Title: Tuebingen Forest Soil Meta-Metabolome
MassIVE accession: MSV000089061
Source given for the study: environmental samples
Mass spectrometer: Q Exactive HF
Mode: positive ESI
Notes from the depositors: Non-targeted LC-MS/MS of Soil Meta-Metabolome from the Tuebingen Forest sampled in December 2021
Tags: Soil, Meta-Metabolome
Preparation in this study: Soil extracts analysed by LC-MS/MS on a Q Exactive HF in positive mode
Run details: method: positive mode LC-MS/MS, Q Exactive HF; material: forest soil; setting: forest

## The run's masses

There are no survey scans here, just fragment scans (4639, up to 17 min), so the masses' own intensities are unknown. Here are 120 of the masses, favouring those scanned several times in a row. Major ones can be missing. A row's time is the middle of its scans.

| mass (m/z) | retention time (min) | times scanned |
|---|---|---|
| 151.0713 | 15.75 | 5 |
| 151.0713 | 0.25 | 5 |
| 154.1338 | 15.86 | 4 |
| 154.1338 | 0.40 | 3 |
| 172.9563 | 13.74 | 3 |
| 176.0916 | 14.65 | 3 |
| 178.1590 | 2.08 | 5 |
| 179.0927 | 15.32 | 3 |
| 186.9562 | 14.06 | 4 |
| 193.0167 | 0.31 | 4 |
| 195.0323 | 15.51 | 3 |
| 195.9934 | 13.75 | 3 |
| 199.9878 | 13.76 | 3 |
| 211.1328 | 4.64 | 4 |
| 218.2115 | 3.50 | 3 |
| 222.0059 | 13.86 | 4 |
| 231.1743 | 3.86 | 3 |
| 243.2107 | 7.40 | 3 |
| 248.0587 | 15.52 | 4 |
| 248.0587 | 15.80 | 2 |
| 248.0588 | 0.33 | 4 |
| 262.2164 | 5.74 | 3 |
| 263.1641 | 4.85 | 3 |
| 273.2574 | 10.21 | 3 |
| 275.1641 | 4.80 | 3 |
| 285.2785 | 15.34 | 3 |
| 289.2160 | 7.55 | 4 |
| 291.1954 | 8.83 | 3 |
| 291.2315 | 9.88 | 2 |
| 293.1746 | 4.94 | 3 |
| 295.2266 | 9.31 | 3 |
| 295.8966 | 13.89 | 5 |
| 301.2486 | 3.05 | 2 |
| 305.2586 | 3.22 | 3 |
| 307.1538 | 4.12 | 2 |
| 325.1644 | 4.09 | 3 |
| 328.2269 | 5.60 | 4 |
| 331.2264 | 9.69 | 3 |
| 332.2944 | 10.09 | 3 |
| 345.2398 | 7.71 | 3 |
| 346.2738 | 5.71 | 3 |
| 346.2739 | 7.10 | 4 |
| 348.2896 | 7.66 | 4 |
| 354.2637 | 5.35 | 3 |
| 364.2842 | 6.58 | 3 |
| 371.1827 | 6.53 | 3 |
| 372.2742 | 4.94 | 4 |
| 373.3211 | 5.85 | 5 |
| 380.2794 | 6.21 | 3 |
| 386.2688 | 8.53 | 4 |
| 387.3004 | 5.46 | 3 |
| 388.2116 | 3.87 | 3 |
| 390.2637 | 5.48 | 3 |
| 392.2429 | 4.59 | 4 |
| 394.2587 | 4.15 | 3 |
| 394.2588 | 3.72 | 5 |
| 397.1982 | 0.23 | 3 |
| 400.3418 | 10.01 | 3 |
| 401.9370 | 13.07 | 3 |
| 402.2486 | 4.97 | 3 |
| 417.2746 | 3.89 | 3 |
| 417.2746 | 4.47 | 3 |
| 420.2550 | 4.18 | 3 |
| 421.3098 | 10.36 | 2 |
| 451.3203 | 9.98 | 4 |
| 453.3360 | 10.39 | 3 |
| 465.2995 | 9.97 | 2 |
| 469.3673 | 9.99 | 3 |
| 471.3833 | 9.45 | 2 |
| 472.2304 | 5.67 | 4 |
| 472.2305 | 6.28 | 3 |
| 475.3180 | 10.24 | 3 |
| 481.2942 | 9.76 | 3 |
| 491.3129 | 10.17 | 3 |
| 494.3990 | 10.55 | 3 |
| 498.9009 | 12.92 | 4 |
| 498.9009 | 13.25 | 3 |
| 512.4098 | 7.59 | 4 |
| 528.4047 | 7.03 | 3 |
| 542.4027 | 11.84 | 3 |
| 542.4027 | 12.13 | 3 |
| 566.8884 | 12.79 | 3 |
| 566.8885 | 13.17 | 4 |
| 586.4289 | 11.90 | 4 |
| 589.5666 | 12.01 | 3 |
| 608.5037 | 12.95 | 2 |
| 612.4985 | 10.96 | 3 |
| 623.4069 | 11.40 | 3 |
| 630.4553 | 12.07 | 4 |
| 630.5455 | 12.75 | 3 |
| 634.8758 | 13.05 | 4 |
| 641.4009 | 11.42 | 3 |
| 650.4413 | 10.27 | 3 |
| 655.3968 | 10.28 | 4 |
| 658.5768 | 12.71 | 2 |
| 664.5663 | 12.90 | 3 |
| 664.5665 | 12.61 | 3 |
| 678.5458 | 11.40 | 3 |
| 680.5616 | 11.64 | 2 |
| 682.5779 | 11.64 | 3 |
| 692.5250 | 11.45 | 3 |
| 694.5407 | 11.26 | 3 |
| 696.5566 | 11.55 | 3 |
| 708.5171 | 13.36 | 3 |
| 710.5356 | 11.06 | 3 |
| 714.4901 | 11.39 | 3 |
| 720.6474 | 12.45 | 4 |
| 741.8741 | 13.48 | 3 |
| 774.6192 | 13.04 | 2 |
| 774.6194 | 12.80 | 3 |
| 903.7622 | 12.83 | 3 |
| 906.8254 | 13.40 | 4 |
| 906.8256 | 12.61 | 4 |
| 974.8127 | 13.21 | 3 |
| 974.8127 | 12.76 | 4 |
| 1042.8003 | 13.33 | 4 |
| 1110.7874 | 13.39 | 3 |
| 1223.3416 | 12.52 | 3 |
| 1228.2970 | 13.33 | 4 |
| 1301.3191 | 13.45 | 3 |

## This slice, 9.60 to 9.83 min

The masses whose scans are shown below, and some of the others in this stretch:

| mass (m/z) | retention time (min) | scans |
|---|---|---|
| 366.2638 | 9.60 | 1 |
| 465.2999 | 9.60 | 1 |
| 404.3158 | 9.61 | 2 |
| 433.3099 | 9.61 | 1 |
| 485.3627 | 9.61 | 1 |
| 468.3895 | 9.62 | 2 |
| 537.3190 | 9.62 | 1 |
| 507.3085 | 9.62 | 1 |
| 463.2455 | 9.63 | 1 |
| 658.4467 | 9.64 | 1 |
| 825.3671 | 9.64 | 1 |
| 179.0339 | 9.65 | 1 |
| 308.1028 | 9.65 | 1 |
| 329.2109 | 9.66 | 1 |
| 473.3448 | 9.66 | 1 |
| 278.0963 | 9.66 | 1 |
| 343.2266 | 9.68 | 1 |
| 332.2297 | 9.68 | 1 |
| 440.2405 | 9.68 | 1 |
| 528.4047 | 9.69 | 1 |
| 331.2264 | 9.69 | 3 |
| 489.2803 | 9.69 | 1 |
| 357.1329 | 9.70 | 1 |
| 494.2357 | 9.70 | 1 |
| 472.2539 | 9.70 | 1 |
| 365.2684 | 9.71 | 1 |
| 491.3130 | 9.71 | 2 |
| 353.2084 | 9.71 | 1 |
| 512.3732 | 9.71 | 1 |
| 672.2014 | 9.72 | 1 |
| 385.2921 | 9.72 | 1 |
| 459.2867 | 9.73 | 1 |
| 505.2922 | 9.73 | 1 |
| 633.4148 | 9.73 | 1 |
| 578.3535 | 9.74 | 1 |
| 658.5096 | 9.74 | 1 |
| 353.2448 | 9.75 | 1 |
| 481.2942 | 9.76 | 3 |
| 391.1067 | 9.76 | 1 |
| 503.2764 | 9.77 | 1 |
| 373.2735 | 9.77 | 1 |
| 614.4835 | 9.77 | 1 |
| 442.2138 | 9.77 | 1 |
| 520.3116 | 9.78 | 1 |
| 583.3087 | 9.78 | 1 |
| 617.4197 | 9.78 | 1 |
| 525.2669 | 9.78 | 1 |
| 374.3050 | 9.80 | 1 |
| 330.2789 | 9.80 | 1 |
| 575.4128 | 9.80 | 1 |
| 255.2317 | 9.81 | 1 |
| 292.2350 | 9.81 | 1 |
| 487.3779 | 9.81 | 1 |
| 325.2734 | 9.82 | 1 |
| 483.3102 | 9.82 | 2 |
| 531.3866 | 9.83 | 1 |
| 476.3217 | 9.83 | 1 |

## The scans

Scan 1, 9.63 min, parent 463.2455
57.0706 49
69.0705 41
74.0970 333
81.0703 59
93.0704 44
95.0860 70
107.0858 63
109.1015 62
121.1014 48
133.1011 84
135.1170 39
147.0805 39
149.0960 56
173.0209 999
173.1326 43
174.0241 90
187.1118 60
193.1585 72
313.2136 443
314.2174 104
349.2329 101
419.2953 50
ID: Small ions: 149.0960 C10H13O+, 109.1015 C8H13+, 107.0858 C8H11+, 95.0860 C7H11+, 81.0703 C6H9+, 74.0970 C4H12N+.

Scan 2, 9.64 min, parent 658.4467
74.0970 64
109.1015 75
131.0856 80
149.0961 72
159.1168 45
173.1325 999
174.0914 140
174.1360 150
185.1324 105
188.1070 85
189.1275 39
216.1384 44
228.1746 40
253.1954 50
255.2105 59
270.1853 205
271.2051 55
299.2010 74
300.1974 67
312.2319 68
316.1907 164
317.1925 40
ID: Formula candidates: C42H60NO5+, score 0.59. Under C42H60NO5+: assigned ions: 316.1907 C19H26NO3+, 312.2319 C21H30NO+, 299.2010 C20H27O2+, 270.1853 C18H24NO+, 255.2105 C19H27+, 253.1954 C19H25+, 228.1746 C16H22N+, 216.1384 C14H18NO+, 188.1070 C12H14NO+, 185.1324 C14H17+, 174.0914 C11H12NO+, 149.0961 C10H13O+, 109.1015 C8H13+, 74.0970 C4H12N+.

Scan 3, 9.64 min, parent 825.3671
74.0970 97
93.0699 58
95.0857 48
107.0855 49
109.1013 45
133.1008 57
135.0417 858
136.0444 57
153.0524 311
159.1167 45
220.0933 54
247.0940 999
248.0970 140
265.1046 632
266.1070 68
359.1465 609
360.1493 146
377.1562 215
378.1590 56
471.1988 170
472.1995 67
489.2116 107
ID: Small ions: 93.0699 C7H9+, 74.0970 C4H12N+.

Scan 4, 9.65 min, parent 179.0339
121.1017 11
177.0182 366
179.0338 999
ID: Ion formula C9H7O4+; adduct and structure open.

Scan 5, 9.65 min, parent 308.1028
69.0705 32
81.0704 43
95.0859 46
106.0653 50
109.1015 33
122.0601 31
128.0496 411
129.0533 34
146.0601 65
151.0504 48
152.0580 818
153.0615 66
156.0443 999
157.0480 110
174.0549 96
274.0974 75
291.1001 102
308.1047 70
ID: [M+H]+ of C17H13N3O3, probably Toluidine red, Cc1ccc(N=Nc2c(O)ccc3ccccc23)c([N+](=O)[O-])c1. Likely class: Naphthalenes.
Chance of each structure for C17H13N3O3 [M+H]+:
  Toluidine red, Cc1ccc(N=Nc2c(O)ccc3ccccc23)c([N+](=O)[O-])c1 0.71
  1-[(2-methyl-4-nitrophenyl)diazenyl]naphthalen-2-ol, Cc1cc([N+](=O)[O-])ccc1N=Nc1c(O)ccc2ccccc12 0.04
  1-[(3-methyl-4-nitrophenyl)diazenyl]naphthalen-2-ol, Cc1cc(N=Nc2c(O)ccc3ccccc23)ccc1[N+](=O)[O-] 0.04
  1-[(4-methyl-3-nitrophenyl)diazenyl]naphthalen-2-ol, Cc1ccc(N=Nc2c(O)ccc3ccccc23)cc1[N+](=O)[O-] 0.03
  something else 0.18
Peaks:
  m/z 106.0653 C7H8N+
  m/z 128.0496 C9H6N+
  m/z 146.0601 C9H8NO+
  m/z 151.0504 C7H7N2O2+
  m/z 152.0580 C7H8N2O2+•
  m/z 156.0443 C10H6NO+
  m/z 174.0549 C10H8NO2+
  m/z 291.1001 C17H13N3O2+•
  m/z 308.1047 C17H14N3O3+ precursor

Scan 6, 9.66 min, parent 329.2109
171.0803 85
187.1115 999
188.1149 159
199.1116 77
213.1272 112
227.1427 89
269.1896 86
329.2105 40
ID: Tentatively methyl 7-oxodehydroabietate, COC(=O)C1(C)CCCC2(C)c3ccc(C(C)C)cc3C(=O)CC12 or a related isomer (C21H28O3, [M+H]+). Likely class: Prenol lipids.
Chance of each structure for C21H28O3 [M+H]+:
  methyl 7-oxodehydroabietate, COC(=O)C1(C)CCCC2(C)c3ccc(C(C)C)cc3C(=O)CC12 0.31
  COC(=O)C1(C)CCCC2(C)c3cc(O)c(C(C)C)cc3C=CC12 0.10
  C=C(C)c1cc(O)cc2c1CCC1C(C)(C(=O)OC)CCCC21C 0.08
  something else 0.51
Peaks:
  m/z 171.0803 C12H11O+
  m/z 187.1115 C13H15O+
  m/z 199.1116 C14H15O+
  m/z 213.1272 C15H17O+
  m/z 227.1427 C16H19O+
  m/z 269.1896 C19H25O+ (C2H4O2 lost)
  m/z 329.2105 C21H29O3+ precursor

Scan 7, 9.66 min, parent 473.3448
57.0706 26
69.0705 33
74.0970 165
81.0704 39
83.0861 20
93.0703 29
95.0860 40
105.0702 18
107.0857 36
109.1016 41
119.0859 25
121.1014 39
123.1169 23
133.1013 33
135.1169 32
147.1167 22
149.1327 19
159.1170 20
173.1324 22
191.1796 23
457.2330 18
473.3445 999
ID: Likely formula C24H50O7 ([M+Na]+, ion C24H50NaO7+). This ion alone may not settle the call.
Peaks:
  m/z 57.0706 C4H9+
  m/z 69.0705 C5H9+
  m/z 81.0704 C6H9+
  m/z 83.0861 C6H11+
  m/z 93.0703 C7H9+
  m/z 95.0860 C7H11+
  m/z 105.0702 C8H9+
  m/z 107.0857 C8H11+
  m/z 109.1016 C8H13+
  m/z 119.0859 C9H11+
  m/z 149.1327 C11H17+
  m/z 191.1796 C14H23+
  m/z 473.3445 C24H50NaO7+ precursor

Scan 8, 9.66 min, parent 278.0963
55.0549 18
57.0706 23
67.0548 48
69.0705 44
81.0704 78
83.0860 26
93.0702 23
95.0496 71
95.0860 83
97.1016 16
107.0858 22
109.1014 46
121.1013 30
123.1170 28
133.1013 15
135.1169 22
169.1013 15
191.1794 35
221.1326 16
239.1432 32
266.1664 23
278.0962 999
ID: Small ions: 169.1013 C13H13+, 109.1014 C8H13+, 107.0858 C8H11+, 97.1016 C7H13+, 95.0860 C7H11+, 95.0496 C6H7O+, 93.0702 C7H9+, 83.0860 C6H11+, 81.0704 C6H9+.

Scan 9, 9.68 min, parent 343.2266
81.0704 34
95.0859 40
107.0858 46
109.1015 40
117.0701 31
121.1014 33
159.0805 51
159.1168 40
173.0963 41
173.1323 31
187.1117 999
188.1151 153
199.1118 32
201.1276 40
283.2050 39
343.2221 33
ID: Tentatively CC(=O)OCC1(C)CCCC2(C)c3ccc(C(C)C)cc3C(=O)CC12 or a related isomer (C22H30O3, [M+H]+). Likely class: Prenol lipids.
Chance of each structure for C22H30O3 [M+H]+:
  CC(=O)OCC1(C)CCCC2(C)c3ccc(C(C)C)cc3C(=O)CC12 0.10
  something else 0.90
Peaks:
  m/z 95.0859 C7H11+
  m/z 107.0858 C8H11+
  m/z 109.1015 C8H13+
  m/z 159.0805 C11H11O+
  m/z 173.0963 C12H13O+
  m/z 187.1117 C13H15O+

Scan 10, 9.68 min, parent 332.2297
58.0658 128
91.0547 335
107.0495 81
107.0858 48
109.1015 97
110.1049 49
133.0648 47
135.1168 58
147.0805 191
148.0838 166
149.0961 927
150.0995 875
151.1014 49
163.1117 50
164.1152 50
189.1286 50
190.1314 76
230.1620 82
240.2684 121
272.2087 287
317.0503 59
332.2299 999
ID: Ion formula C21H31O3+; adduct and structure open. The selected precursor is its M+1 isotope peak.

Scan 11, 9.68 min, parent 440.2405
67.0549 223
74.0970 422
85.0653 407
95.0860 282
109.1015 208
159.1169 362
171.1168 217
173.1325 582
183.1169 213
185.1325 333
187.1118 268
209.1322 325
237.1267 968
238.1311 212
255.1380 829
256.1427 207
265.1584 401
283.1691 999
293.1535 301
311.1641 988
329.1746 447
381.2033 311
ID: Ion formula probably C24H35NNaO5+. This ion alone may not settle the call.
Peaks:
  m/z 67.0549 C5H7+
  m/z 74.0970 C4H12N+
  m/z 85.0653 C5H9O+
  m/z 95.0860 C7H11+
  m/z 109.1015 C8H13+
  m/z 171.1168 C13H15+
  m/z 183.1169 C14H15+
  m/z 185.1325 C14H17+
  m/z 187.1118 C13H15O+
  m/z 209.1322 C16H17+
  m/z 255.1380 C17H19O2+
  m/z 265.1584 C19H21O+
  m/z 283.1691 C19H23O2+
  m/z 311.1641 C20H23O3+
  m/z 329.1746 C20H25O4+
  m/z 381.2033 C22H30NaO4+ (C2H5NO lost)

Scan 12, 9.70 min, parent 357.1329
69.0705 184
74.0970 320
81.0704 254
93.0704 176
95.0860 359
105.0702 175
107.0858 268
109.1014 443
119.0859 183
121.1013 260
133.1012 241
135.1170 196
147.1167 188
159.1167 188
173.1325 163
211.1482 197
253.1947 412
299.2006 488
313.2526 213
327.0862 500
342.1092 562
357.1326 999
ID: Ion formula probably C20H21O6+.
Peaks:
  m/z 69.0705 C5H9+
  m/z 81.0704 C6H9+
  m/z 93.0704 C7H9+
  m/z 95.0860 C7H11+
  m/z 105.0702 C8H9+
  m/z 107.0858 C8H11+
  m/z 109.1014 C8H13+
  m/z 119.0859 C9H11+
  m/z 211.1482 C16H19+
  m/z 327.0862 C18H15O6+ (C2H6 lost)
  m/z 357.1326 C20H21O6+ precursor

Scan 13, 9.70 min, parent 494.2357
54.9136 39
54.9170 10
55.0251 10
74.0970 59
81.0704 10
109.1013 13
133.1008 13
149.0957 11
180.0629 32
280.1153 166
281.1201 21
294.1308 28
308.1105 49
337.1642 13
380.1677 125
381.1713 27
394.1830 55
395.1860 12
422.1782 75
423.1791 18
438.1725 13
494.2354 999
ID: Likely formula C23H37NO9 ([M+Na]+, ion C23H37NNaO9+). Likely class: Peptidomimetics.
Peaks:
  m/z 74.0970 C4H12N+
  m/z 81.0704 C6H9+
  m/z 109.1013 C8H13+
  m/z 149.0957 C10H13O+
  m/z 180.0629 C7H11NNaO3+
  m/z 280.1153 C12H19NNaO5+
  m/z 294.1308 C13H21NNaO5+
  m/z 308.1105 C13H19NNaO6+
  m/z 337.1642 C18H25O6+
  m/z 380.1677 C17H27NNaO7+
  m/z 422.1782 C19H29NNaO8+ (C4H8O lost)
  m/z 494.2354 C23H37NNaO9+ precursor

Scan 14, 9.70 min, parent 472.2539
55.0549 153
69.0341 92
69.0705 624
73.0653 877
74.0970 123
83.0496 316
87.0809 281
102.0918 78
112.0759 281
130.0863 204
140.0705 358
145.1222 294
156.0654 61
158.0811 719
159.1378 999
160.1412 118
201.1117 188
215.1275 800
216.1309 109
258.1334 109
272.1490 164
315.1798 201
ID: Appears at about the same time as scan 13, and together they fit one molecule, C23H37NO9, as [M+Na]+ there and [M+H]+ here. The ion is then C23H38NO9+.
Peaks:
  m/z 55.0549 C4H7+
  m/z 69.0341 C4H5O+
  m/z 69.0705 C5H9+
  m/z 73.0653 C4H9O+
  m/z 74.0970 C4H12N+
  m/z 83.0496 C5H7O+
  m/z 87.0809 C5H11O+
  m/z 102.0918 C5H12NO+
  m/z 112.0759 C6H10NO+
  m/z 130.0863 C6H12NO2+
  m/z 140.0705 C7H10NO2+
  m/z 145.1222 C8H17O2+
  m/z 156.0654 C7H10NO3+
  m/z 158.0811 C7H12NO3+
  m/z 159.1378 C9H19O2+
  m/z 201.1117 C10H17O4+
  m/z 215.1275 C11H19O4+
  m/z 258.1334 C12H20NO5+
  m/z 272.1490 C13H22NO5+
  m/z 315.1798 C16H27O6+

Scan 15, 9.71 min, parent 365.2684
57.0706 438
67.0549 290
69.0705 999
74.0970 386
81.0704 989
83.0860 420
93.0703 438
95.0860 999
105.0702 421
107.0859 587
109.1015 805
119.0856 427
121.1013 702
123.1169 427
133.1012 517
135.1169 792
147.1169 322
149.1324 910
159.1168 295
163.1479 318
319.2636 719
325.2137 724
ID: Likely formula C22H36O4 ([M+H]+, ion C22H37O4+).
Peaks:
  m/z 57.0706 C4H9+
  m/z 67.0549 C5H7+
  m/z 69.0705 C5H9+
  m/z 81.0704 C6H9+
  m/z 83.0860 C6H11+
  m/z 93.0703 C7H9+
  m/z 95.0860 C7H11+
  m/z 105.0702 C8H9+
  m/z 107.0859 C8H11+
  m/z 109.1015 C8H13+
  m/z 119.0856 C9H11+
  m/z 149.1324 C11H17+
  m/z 163.1479 C12H19+
  m/z 319.2636 C21H35O2+ (CH2O2 lost)

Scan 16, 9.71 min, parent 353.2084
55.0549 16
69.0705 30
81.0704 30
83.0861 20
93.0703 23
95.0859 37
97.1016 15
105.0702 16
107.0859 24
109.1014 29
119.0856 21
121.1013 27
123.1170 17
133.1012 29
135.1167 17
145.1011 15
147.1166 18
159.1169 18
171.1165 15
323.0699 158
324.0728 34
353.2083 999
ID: Ion formula probably C21H30NaO3+. This scan alone may not settle the call.
Peaks:
  m/z 55.0549 C4H7+
  m/z 69.0705 C5H9+
  m/z 81.0704 C6H9+
  m/z 83.0861 C6H11+
  m/z 93.0703 C7H9+
  m/z 95.0859 C7H11+
  m/z 97.1016 C7H13+
  m/z 105.0702 C8H9+
  m/z 107.0859 C8H11+
  m/z 109.1014 C8H13+
  m/z 119.0856 C9H11+
  m/z 171.1165 C13H15+
  m/z 353.2083 C21H30NaO3+ precursor

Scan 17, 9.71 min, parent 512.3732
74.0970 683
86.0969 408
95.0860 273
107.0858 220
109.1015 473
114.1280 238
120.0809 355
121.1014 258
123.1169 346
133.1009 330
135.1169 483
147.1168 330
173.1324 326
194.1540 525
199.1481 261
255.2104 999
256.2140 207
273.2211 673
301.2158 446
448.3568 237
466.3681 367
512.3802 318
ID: Ion formula probably C32H50NO4+.
Peaks:
  m/z 74.0970 C4H12N+
  m/z 86.0969 C5H12N+
  m/z 95.0860 C7H11+
  m/z 107.0858 C8H11+
  m/z 109.1015 C8H13+
  m/z 114.1280 C7H16N+
  m/z 120.0809 C8H10N+
  m/z 194.1540 C12H20NO+
  m/z 199.1481 C15H19+
  m/z 255.2104 C19H27+
  m/z 273.2211 C19H29O+
  m/z 301.2158 C20H29O2+
  m/z 448.3568 C31H46NO+ (CH2O2 + H2O lost)
  m/z 466.3681 C31H48NO2+ (CH2O2 lost)
  m/z 512.3802 C32H50NO4+ precursor

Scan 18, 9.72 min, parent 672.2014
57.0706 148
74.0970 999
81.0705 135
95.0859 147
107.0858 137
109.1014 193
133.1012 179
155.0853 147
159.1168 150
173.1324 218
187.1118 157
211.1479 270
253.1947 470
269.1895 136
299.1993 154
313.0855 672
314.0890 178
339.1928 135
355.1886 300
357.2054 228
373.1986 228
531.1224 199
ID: Small ions: 155.0853 C12H11+, 109.1014 C8H13+, 107.0858 C8H11+, 95.0859 C7H11+, 81.0705 C6H9+, 74.0970 C4H12N+.

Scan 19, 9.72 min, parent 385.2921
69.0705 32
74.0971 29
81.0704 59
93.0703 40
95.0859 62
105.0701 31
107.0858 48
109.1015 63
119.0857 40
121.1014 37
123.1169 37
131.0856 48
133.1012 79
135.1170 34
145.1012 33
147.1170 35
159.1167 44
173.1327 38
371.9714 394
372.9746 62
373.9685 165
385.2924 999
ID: Ion formula C20H42NaO5+; adduct and structure open. This ion alone may not settle the call.

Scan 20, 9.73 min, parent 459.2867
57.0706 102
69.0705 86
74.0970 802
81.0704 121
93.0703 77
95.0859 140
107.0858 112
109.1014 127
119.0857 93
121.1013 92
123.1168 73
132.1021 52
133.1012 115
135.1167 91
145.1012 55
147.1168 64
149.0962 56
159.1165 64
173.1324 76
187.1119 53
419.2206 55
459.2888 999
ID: Likely formula C29H40O3 ([M+Na]+, ion C29H40NaO3+). This ion alone may not settle the call.
Peaks:
  m/z 57.0706 C4H9+
  m/z 69.0705 C5H9+
  m/z 81.0704 C6H9+
  m/z 93.0703 C7H9+
  m/z 95.0859 C7H11+
  m/z 107.0858 C8H11+
  m/z 109.1014 C8H13+
  m/z 119.0857 C9H11+
  m/z 149.0962 C10H13O+
  m/z 187.1119 C13H15O+
  m/z 459.2888 C29H40NaO3+ precursor

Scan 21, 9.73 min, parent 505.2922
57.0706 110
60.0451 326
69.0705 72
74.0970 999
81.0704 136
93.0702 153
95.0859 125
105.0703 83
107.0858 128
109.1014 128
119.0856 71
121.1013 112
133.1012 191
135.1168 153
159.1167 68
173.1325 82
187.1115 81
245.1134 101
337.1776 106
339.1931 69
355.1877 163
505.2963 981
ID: Small ions: 119.0856 C9H11+, 109.1014 C8H13+, 107.0858 C8H11+, 105.0703 C8H9+, 95.0859 C7H11+, 93.0702 C7H9+, 81.0704 C6H9+, 74.0970 C4H12N+.

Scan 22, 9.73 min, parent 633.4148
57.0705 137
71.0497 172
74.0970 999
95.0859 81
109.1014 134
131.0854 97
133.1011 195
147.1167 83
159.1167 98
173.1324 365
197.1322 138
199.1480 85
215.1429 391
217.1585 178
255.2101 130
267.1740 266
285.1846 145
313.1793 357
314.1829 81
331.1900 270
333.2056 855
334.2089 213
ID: Ion formula C40H57O6+; adduct and structure open.

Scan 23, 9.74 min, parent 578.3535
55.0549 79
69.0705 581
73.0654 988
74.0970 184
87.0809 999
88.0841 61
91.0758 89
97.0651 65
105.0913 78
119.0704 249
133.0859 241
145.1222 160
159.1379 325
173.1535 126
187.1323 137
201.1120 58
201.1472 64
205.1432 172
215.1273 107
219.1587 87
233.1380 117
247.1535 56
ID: Small ions: 173.1535 C10H21O2+, 159.1379 C9H19O2+, 145.1222 C8H17O2+, 119.0704 C5H11O3+, 105.0913 C5H13O2+, 97.0651 C6H9O+, 91.0758 C4H11O2+, 87.0809 C5H11O+, 74.0970 C4H12N+, 73.0654 C4H9O+.

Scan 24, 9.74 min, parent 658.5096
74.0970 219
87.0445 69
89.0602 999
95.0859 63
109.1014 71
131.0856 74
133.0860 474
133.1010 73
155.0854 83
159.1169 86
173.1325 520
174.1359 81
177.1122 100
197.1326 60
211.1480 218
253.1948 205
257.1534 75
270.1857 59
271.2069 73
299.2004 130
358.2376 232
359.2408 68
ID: Ion formula probably C33H72NO11+.
Peaks:
  m/z 87.0445 C4H7O2+
  m/z 89.0602 C4H9O2+
  m/z 95.0859 C7H11+
  m/z 109.1014 C8H13+
  m/z 155.0854 C12H11+
  m/z 177.1122 C8H17O4+
  m/z 197.1326 C15H17+
  m/z 211.1480 C16H19+
  m/z 253.1948 C19H25+
  m/z 257.1534 C17H21O2+
  m/z 270.1857 C18H24NO+
  m/z 271.2069 C19H27O+
  m/z 299.2004 C20H27O2+
  m/z 358.2376 C22H32NO3+

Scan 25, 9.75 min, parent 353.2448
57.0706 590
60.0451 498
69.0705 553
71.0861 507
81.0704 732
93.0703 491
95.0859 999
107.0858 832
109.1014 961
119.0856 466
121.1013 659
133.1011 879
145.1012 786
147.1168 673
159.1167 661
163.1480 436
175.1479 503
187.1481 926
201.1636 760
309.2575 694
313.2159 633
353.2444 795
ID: Likely formula C22H34O2 ([M+Na]+, ion C22H34NaO2+). This ion alone may not settle the call.
Peaks:
  m/z 57.0706 C4H9+
  m/z 69.0705 C5H9+
  m/z 71.0861 C5H11+
  m/z 81.0704 C6H9+
  m/z 93.0703 C7H9+
  m/z 95.0859 C7H11+
  m/z 107.0858 C8H11+
  m/z 109.1014 C8H13+
  m/z 119.0856 C9H11+
  m/z 163.1480 C12H19+
  m/z 175.1479 C13H19+
  m/z 187.1481 C14H19+
  m/z 201.1636 C15H21+
  m/z 353.2444 C22H34NaO2+ precursor

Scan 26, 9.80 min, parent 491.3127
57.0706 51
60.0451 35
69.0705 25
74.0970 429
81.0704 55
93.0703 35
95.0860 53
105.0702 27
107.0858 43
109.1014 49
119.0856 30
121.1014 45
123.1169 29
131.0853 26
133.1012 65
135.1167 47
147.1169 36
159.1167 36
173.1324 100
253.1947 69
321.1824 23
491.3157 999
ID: Likely formula C30H44O4 ([M+Na]+, ion C30H44NaO4+).
Chance of each structure for C30H44O4 [M+Na]+:
  3-oxoglycyrrhetinic acid, CC1(C(=O)O)CCC2(C)CCC3(C)C(=CC(=O)C4C5(C)CCC(=O)C(C)(C)C5CCC43C)C2C1 0.05
  CC(C)C1=C2OC(C)(C)C3CC4C(C)C(O)CC5(CCC6C(C)(C)CCCC67CC45C23O7)C1=O 0.05
  something else 0.90
Peaks:
  m/z 57.0706 C4H9+
  m/z 69.0705 C5H9+
  m/z 81.0704 C6H9+
  m/z 93.0703 C7H9+
  m/z 95.0860 C7H11+
  m/z 105.0702 C8H9+
  m/z 107.0858 C8H11+
  m/z 109.1014 C8H13+
  m/z 119.0856 C9H11+
  m/z 253.1947 C19H25+
  m/z 321.1824 C20H26NaO2+
  m/z 491.3157 C30H44NaO4+ precursor

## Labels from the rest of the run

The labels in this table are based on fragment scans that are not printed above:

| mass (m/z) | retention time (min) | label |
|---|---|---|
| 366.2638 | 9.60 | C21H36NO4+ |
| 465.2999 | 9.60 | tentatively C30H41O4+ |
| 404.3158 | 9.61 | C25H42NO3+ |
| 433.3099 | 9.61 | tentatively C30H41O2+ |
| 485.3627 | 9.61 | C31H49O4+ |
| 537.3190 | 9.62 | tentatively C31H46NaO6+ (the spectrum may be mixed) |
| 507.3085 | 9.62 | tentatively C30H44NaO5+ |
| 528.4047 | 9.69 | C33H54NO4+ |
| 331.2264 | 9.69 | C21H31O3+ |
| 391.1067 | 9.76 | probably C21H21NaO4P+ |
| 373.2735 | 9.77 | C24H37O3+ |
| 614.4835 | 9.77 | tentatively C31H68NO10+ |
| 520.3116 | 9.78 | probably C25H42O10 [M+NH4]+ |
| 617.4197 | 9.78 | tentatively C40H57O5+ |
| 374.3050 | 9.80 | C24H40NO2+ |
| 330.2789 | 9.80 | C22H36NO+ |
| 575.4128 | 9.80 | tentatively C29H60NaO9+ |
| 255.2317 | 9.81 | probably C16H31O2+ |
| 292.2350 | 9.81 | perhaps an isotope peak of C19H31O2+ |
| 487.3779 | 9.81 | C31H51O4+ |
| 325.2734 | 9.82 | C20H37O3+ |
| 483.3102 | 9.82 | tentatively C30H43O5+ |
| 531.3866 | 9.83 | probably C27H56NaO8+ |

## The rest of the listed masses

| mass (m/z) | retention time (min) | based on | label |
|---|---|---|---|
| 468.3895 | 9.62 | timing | probably [M+NH4]+ of the molecule that gives 473.3448 (C24H50O7) |
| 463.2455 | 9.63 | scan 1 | unassigned |
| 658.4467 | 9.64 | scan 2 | unassigned |
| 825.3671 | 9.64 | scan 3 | unassigned |
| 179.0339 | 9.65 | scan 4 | probably C9H7O4+ |
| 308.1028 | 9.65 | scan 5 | likely Toluidine red, C17H13N3O3 [M+H]+ |
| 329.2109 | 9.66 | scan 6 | tentatively methyl 7-oxodehydroabietate or an isomer, C21H28O3 [M+H]+ |
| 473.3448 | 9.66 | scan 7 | probably C24H50O7 [M+Na]+ |
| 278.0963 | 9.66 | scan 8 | unassigned |
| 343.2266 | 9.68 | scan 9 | tentatively CC(=O)OCC1(C)CCCC2(C)c3ccc(C(C)C)cc3C(=O)CC12 or an isomer, C22H30O3 [M+H]+ |
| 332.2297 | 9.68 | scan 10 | perhaps an isotope peak of C21H31O3+ |
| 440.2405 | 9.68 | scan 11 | tentatively C24H35NNaO5+ |
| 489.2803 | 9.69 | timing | probably [M+NH4]+ of the molecule that gives 472.2539 (C23H37NO9) |
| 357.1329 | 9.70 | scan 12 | tentatively C20H21O6+ |
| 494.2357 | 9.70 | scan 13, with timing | probably [M+Na]+ of the molecule that gives 472.2539 (C23H37NO9) |
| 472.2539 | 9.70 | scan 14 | probably C23H37NO9 [M+H]+ |
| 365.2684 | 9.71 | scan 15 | probably C22H36O4 [M+H]+ |
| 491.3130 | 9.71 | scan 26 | probably C30H44O4 [M+Na]+ |
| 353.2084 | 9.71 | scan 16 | tentatively C21H30NaO3+ |
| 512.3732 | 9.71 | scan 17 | tentatively C32H50NO4+ |
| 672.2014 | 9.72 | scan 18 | unassigned |
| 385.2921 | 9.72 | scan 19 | probably C20H42NaO5+ |
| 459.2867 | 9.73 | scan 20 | probably C29H40O3 [M+Na]+ |
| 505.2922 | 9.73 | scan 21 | unassigned |
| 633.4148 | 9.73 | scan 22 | probably C40H57O6+ |
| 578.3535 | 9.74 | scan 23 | unassigned |
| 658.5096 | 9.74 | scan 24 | tentatively C33H72NO11+ |
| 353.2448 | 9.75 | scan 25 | probably C22H34O2 [M+Na]+ |
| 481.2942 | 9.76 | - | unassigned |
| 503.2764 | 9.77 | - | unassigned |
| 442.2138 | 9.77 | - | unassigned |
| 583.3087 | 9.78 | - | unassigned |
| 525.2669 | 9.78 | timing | probably [M+Na]+ of the molecule that gives 520.3116 (C25H42O10) |
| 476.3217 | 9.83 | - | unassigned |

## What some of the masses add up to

- At 9.66 min, 2 masses probably come from one molecule, C24H50O7: 473.3448 [M+Na]+ and 468.3895 [M+NH4]+.
- At 9.70 min, 3 masses probably come from one molecule, C23H37NO9: 472.2539 [M+H]+, 494.2357 [M+Na]+ and 489.2803 [M+NH4]+.
- At 9.78 min, 2 masses probably come from one molecule, C25H42O10: 520.3116 [M+NH4]+ and 525.2669 [M+Na]+.